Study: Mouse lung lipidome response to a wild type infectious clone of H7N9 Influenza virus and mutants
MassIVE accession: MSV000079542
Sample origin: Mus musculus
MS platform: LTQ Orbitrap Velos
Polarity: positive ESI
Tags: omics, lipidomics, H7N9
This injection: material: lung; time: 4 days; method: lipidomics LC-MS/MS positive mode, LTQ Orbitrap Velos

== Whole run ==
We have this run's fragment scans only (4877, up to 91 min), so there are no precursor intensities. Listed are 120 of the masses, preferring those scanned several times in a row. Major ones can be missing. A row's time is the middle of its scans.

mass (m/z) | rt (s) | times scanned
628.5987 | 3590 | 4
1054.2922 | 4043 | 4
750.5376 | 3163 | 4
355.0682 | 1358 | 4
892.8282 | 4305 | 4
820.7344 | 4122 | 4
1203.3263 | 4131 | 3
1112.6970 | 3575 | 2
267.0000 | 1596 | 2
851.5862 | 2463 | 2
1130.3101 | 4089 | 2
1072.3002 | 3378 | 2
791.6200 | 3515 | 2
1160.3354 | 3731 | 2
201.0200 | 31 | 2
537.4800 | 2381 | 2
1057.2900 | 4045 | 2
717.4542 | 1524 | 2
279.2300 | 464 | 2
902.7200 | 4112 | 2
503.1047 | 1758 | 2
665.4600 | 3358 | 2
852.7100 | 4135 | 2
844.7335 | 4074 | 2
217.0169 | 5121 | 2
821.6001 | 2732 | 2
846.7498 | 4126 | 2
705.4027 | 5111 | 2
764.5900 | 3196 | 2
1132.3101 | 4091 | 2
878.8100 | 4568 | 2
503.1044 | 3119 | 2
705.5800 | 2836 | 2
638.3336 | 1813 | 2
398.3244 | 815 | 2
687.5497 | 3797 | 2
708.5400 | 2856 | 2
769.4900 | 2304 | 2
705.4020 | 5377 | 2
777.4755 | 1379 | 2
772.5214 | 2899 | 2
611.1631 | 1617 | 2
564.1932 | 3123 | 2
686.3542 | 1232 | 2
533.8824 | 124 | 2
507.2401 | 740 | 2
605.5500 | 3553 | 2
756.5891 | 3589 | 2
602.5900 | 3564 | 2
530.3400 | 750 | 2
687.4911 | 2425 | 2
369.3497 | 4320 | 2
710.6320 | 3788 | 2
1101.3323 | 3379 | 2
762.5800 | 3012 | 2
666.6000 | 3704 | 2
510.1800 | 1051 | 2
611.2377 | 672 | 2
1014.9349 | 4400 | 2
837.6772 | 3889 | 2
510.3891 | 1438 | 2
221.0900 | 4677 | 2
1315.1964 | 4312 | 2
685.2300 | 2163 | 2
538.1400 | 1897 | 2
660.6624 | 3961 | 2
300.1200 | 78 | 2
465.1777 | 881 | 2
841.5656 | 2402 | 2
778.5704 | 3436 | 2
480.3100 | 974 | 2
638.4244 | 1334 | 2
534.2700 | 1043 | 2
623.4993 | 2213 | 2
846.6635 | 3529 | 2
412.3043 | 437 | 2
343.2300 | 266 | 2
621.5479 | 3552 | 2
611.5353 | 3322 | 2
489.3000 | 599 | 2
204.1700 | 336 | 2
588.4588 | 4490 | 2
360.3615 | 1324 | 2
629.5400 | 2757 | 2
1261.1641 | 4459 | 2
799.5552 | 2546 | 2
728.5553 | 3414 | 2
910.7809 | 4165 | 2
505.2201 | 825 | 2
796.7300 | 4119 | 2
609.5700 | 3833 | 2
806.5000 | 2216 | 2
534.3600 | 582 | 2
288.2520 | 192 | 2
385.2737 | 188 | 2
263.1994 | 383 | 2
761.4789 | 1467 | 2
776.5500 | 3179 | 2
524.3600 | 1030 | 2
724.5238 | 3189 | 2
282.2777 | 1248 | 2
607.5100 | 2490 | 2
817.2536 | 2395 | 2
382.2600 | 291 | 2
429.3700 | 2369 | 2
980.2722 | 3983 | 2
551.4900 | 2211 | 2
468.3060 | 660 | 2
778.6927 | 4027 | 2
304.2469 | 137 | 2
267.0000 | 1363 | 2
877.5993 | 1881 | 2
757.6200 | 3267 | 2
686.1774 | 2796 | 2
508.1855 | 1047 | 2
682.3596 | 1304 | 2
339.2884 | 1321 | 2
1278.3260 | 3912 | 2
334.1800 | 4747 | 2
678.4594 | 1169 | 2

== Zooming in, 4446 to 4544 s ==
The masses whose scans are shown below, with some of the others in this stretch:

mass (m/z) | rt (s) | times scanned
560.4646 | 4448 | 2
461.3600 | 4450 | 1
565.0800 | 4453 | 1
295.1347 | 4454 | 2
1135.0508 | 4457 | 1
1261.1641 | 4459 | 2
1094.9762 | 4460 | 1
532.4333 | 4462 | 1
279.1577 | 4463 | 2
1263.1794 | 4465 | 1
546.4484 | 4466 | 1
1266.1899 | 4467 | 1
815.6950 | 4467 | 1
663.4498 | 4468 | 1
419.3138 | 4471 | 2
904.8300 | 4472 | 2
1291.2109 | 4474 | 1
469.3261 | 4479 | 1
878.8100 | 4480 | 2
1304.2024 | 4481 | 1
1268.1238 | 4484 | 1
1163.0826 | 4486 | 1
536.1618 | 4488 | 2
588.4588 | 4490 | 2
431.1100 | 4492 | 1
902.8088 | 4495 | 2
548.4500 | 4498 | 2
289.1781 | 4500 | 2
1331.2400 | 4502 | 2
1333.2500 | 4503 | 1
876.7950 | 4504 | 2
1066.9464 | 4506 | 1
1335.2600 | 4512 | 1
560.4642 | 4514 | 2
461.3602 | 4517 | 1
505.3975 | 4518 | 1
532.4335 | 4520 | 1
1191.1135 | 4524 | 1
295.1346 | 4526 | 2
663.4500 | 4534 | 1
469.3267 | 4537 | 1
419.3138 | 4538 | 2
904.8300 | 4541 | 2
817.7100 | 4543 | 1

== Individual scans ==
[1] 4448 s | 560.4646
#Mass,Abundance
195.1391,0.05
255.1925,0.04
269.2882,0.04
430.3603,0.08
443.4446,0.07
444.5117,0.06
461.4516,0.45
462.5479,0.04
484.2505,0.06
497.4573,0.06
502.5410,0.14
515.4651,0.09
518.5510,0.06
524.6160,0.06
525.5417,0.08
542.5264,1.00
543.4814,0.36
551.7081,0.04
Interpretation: Tentative composition C35H62NO4+. A better scan would help confirm this. Much of the strong signal is not assigned to this ion.

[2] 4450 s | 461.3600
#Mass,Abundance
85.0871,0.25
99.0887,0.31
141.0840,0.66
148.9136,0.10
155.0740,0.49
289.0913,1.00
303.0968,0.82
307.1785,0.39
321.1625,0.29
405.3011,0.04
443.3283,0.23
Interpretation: The ion is C29H49O4+. A better scan would help confirm this. Much of the strong signal is not assigned to this ion.

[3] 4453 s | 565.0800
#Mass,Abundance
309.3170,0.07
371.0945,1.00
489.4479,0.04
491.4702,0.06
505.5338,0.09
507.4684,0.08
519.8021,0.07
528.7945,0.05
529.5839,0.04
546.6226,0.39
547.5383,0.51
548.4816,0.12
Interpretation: Tentative composition C16H27N2O16P2+.

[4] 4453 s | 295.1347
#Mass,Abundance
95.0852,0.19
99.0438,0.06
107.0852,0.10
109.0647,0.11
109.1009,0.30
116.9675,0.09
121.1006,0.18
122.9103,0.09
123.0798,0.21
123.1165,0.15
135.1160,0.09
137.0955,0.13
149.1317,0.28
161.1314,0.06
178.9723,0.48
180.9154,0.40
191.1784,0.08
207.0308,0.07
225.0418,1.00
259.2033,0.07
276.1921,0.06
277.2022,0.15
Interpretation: Low-mass fragments fit 161.1314 C12H17+, 149.1317 C11H17+, 137.0955 C9H13O+, 135.1160 C10H15+, 123.1165 C9H15+, 123.0798 C8H11O+, 121.1006 C9H13+, 109.1009 C8H13+, 109.0647 C7H9O+, 107.0852 C8H11+, 99.0438 C5H7O2+, 95.0852 C7H11+.

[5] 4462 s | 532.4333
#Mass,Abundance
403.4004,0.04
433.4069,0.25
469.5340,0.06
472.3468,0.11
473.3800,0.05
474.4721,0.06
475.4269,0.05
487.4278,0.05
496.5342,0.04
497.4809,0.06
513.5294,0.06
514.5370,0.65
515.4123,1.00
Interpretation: Tentative composition C33H58NO4+.

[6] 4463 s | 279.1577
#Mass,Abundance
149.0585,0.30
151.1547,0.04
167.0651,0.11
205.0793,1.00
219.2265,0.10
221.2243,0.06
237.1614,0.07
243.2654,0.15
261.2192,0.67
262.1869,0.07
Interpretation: Tentative composition C16H23O4+. Much of the strong signal is not assigned to this ion.

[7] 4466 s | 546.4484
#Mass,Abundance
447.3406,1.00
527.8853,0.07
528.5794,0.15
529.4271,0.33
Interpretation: Tentative composition C34H60NO4+. A better scan would help confirm this. Much of the strong signal is not assigned to this ion.

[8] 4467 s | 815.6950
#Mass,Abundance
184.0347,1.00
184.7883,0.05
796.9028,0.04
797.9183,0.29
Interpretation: Tentative composition C47H96N2O6P+. Much of the strong signal is not assigned to this ion.

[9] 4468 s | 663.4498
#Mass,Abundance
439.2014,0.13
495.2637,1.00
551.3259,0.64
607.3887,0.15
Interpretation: Likely Tris(2,4-di-tert-butylphenyl)phosphate, CC(C)(C)c1ccc(OP(=O)(Oc2ccc(C(C)(C)C)cc2C(C)(C)C)Oc2ccc(C(C)(C)C)cc2C(C)(C)C)c(C(C)(C)C)c1 (C42H63O4P, [M+H]+).
Peak assignments: 439.2014 = C26H32O4P+ | 495.2637 = C30H40O4P+ | 551.3259 = C34H48O4P+ | 607.3887 = C38H56O4P+ (loss of C4H8)
Possible structures for C42H63O4P [M+H]+ (probability): Tris(2,4-di-tert-butylphenyl)phosphate, CC(C)(C)c1ccc(OP(=O)(Oc2ccc(C(C)(C)C)cc2C(C)(C)C)Oc2ccc(C(C)(C)C)cc2C(C)(C)C)c(C(C)(C)C)c1 (0.80) | tris(3,5-ditert-butylphenyl) phosphate, CC(C)(C)c1cc(OP(=O)(Oc2cc(C(C)(C)C)cc(C(C)(C)C)c2)Oc2cc(C(C)(C)C)cc(C(C)(C)C)c2)cc(C(C)(C)C)c1 (0.04) | not listed (0.16)

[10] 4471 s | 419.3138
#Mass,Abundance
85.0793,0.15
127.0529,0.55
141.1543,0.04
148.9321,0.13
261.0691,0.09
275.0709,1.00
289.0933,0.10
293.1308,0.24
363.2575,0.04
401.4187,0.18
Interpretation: The ion is C26H43O4+. A better scan would help confirm this. Much of the strong signal is not assigned to this ion.

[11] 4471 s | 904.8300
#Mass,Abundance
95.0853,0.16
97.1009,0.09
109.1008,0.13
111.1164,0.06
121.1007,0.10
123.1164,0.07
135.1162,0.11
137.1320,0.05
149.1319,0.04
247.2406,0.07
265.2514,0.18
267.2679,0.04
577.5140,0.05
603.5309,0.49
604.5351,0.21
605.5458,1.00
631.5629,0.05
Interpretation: Lipid: TG 54:2 (C57H106O6, [M+NH4]+). Only the total of carbons and double bonds is known.
Peak assignments: 95.0853 = C7H11+ | 97.1009 = C7H13+ | 109.1008 = C8H13+ | 111.1164 = C8H15+ | 121.1007 = C9H13+ | 123.1164 = C9H15+ | 135.1162 = C10H15+ | 137.1320 = C10H17+ | 149.1319 = C11H17+ | 247.2406 = C18H31+ | 265.2514 = C18H33O+ | 267.2679 = C18H35O+ | 603.5309 = C39H71O4+ | 605.5458 = C39H73O4+ | 631.5629 = C41H75O4+

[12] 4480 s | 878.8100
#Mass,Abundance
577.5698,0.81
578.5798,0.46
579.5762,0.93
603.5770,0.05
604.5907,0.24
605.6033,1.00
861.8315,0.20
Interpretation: The ion is C55H108NO6+. A better scan would help confirm this.

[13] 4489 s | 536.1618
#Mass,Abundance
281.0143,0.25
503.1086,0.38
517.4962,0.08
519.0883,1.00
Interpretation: Reads as siloxane background ion. A better scan would help confirm this.

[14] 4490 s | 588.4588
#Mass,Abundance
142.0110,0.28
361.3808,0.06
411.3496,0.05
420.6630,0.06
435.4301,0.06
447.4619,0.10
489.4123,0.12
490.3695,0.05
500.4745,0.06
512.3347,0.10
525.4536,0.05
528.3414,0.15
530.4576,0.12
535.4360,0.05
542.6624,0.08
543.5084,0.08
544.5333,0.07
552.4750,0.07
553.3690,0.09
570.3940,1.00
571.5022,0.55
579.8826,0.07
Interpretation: Tentative composition C36H62NO5+. A better scan would help confirm this. Much of the strong signal is not assigned to this ion.

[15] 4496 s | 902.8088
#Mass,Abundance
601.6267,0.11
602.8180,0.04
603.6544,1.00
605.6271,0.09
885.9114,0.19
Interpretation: Tentative composition C57H108NO6+. A better scan would help confirm this.

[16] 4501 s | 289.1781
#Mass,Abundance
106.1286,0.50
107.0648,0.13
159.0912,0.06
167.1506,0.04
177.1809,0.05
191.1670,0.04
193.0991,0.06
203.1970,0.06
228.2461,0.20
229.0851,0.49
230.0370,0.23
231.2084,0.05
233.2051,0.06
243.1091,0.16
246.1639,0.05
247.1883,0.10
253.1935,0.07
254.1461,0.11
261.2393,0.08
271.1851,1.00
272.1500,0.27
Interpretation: Tentative composition C18H25O3+. A better scan would help confirm this. Much of the strong signal is not assigned to this ion.

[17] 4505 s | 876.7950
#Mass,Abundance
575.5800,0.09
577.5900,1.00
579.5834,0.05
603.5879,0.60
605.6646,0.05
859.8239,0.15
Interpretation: Ion C55H106NO6+, likely [M+NH4]+ of C55H102O6; structure open. A better scan would help confirm this.
Peak assignments: 577.5900 = C39H77O2+

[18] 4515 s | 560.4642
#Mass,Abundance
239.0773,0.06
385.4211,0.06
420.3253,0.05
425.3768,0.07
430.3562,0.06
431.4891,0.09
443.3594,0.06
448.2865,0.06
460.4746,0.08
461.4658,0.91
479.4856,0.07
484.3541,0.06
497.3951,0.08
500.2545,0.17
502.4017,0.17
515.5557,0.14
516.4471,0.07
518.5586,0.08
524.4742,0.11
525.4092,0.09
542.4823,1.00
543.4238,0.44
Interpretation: The ion is C35H62NO4+. A better scan would help confirm this. Much of the strong signal is not assigned to this ion.

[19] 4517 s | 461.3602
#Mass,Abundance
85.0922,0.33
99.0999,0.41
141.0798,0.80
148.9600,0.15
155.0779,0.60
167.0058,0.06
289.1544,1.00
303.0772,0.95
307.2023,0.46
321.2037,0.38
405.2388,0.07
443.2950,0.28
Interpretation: The ion is C29H49O4+. A better scan would help confirm this. Much of the strong signal is not assigned to this ion.

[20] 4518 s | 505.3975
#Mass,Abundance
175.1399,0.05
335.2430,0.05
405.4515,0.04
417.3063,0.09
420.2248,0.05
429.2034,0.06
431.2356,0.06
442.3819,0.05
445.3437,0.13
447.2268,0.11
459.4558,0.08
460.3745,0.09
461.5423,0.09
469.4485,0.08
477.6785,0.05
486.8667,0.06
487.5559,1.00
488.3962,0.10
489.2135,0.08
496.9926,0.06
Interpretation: Tentative composition C30H53N2O4+. A better scan would help confirm this. Much of the strong signal is not assigned to this ion.

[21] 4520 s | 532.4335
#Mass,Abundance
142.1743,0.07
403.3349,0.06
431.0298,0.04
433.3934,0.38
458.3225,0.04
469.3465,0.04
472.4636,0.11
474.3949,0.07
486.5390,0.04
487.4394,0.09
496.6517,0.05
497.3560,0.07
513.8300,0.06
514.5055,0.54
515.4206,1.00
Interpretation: Tentative composition C33H58NO4+. A better scan would help confirm this. Much of the strong signal is not assigned to this ion.

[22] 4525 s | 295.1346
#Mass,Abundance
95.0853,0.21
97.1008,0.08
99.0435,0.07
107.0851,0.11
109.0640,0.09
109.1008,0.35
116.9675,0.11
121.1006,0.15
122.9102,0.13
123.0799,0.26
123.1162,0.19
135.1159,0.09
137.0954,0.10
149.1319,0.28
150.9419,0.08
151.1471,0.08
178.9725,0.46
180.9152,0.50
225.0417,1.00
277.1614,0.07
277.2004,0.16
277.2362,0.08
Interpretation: Low-mass fragments fit 151.1471 C11H19+, 149.1319 C11H17+, 137.0954 C9H13O+, 135.1159 C10H15+, 123.1162 C9H15+, 123.0799 C8H11O+, 121.1006 C9H13+, 109.1008 C8H13+, 107.0851 C8H11+, 99.0435 C5H7O2+, 97.1008 C7H13+, 95.0853 C7H11+.

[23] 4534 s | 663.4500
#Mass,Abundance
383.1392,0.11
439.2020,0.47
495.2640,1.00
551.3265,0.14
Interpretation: Likely Tris(2,4-di-tert-butylphenyl)phosphate, CC(C)(C)c1ccc(OP(=O)(Oc2ccc(C(C)(C)C)cc2C(C)(C)C)Oc2ccc(C(C)(C)C)cc2C(C)(C)C)c(C(C)(C)C)c1 or a close isomer (C42H63O4P, [M+H]+). Class: Organic phosphoric acids and derivatives.
Peak assignments: 383.1392 = C22H24O4P+ | 439.2020 = C26H32O4P+ | 495.2640 = C30H40O4P+ | 551.3265 = C34H48O4P+
Possible structures for C42H63O4P [M+H]+ (probability): Tris(2,4-di-tert-butylphenyl)phosphate, CC(C)(C)c1ccc(OP(=O)(Oc2ccc(C(C)(C)C)cc2C(C)(C)C)Oc2ccc(C(C)(C)C)cc2C(C)(C)C)c(C(C)(C)C)c1 (0.43) | tris(3,5-ditert-butylphenyl) phosphate, CC(C)(C)c1cc(OP(=O)(Oc2cc(C(C)(C)C)cc(C(C)(C)C)c2)Oc2cc(C(C)(C)C)cc(C(C)(C)C)c2)cc(C(C)(C)C)c1 (0.03) | not listed (0.54)

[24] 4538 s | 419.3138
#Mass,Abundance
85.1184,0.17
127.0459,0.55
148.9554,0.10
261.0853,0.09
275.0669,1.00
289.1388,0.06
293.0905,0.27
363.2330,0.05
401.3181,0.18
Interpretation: The ion is C26H43O4+. A better scan would help confirm this. Much of the strong signal is not assigned to this ion.

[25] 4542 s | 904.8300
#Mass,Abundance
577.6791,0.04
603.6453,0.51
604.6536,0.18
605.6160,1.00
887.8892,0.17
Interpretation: The ion is C57H110NO6+. A better scan would help confirm this.

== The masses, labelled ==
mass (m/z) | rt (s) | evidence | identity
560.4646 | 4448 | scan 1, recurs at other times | tentatively C35H62NO4+ (the spectrum may be mixed) (perhaps background, or a peak's tail)
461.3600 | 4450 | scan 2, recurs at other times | probably C29H49O4+ (the spectrum may be mixed) (perhaps background, or a peak's tail)
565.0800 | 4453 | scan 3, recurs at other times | tentatively C16H27N2O16P2+ (perhaps background, or a peak's tail)
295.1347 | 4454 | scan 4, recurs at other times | unknown (perhaps background, or a peak's tail)
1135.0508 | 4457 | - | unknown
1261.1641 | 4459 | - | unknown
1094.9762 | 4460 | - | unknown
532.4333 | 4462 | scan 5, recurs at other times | tentatively C33H58NO4+ (perhaps background, or a peak's tail)
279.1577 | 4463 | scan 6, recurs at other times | tentatively C16H23O4+ (the spectrum may be mixed) (perhaps background, or a peak's tail)
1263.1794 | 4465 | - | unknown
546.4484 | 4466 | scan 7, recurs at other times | tentatively C34H60NO4+ (the spectrum may be mixed) (perhaps background, or a peak's tail)
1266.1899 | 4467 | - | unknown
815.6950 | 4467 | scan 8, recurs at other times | tentatively C47H96N2O6P+ (the spectrum may be mixed) (perhaps background, or a peak's tail)
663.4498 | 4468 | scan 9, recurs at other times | likely Tris(2,4-di-tert-butylphenyl)phosphate, C42H63O4P [M+H]+, usually a lab contaminant (perhaps background, or a peak's tail)
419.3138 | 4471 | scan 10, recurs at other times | probably C26H43O4+ (the spectrum may be mixed) (perhaps background, or a peak's tail)
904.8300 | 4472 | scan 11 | TG 54:2, C57H106O6 [M+NH4]+
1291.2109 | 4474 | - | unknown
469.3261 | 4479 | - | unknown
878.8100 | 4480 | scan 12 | probably C55H108NO6+
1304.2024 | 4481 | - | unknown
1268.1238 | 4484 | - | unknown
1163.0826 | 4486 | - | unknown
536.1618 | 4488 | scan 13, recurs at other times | probably a siloxane background ion (perhaps background, or a peak's tail)
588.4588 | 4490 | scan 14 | tentatively C36H62NO5+ (the spectrum may be mixed)
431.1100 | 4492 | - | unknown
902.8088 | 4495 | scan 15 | tentatively C57H108NO6+
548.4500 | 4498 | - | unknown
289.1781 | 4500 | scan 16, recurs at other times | tentatively C18H25O3+ (the spectrum may be mixed) (perhaps background, or a peak's tail)
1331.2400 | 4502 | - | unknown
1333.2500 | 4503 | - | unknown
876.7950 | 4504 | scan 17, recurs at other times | probably C55H102O6 [M+NH4]+ (perhaps background, or a peak's tail)
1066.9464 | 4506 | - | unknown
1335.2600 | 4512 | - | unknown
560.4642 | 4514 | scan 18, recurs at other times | probably C35H62NO4+ (the spectrum may be mixed) (perhaps background, or a peak's tail)
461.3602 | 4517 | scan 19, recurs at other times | probably C29H49O4+ (the spectrum may be mixed) (perhaps background, or a peak's tail)
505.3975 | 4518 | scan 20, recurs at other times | tentatively C30H53N2O4+ (the spectrum may be mixed) (perhaps background, or a peak's tail)
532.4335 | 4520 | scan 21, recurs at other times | tentatively C33H58NO4+ (the spectrum may be mixed) (perhaps background, or a peak's tail)
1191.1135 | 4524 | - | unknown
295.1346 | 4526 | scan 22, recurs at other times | unknown (perhaps background, or a peak's tail)
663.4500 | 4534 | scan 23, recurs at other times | likely Tris(2,4-di-tert-butylphenyl)phosphate or an isomer, C42H63O4P [M+H]+, usually a lab contaminant (perhaps background, or a peak's tail)
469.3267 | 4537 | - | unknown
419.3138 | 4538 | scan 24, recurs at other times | probably C26H43O4+ (the spectrum may be mixed) (perhaps background, or a peak's tail)
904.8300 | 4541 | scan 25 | probably C57H110NO6+
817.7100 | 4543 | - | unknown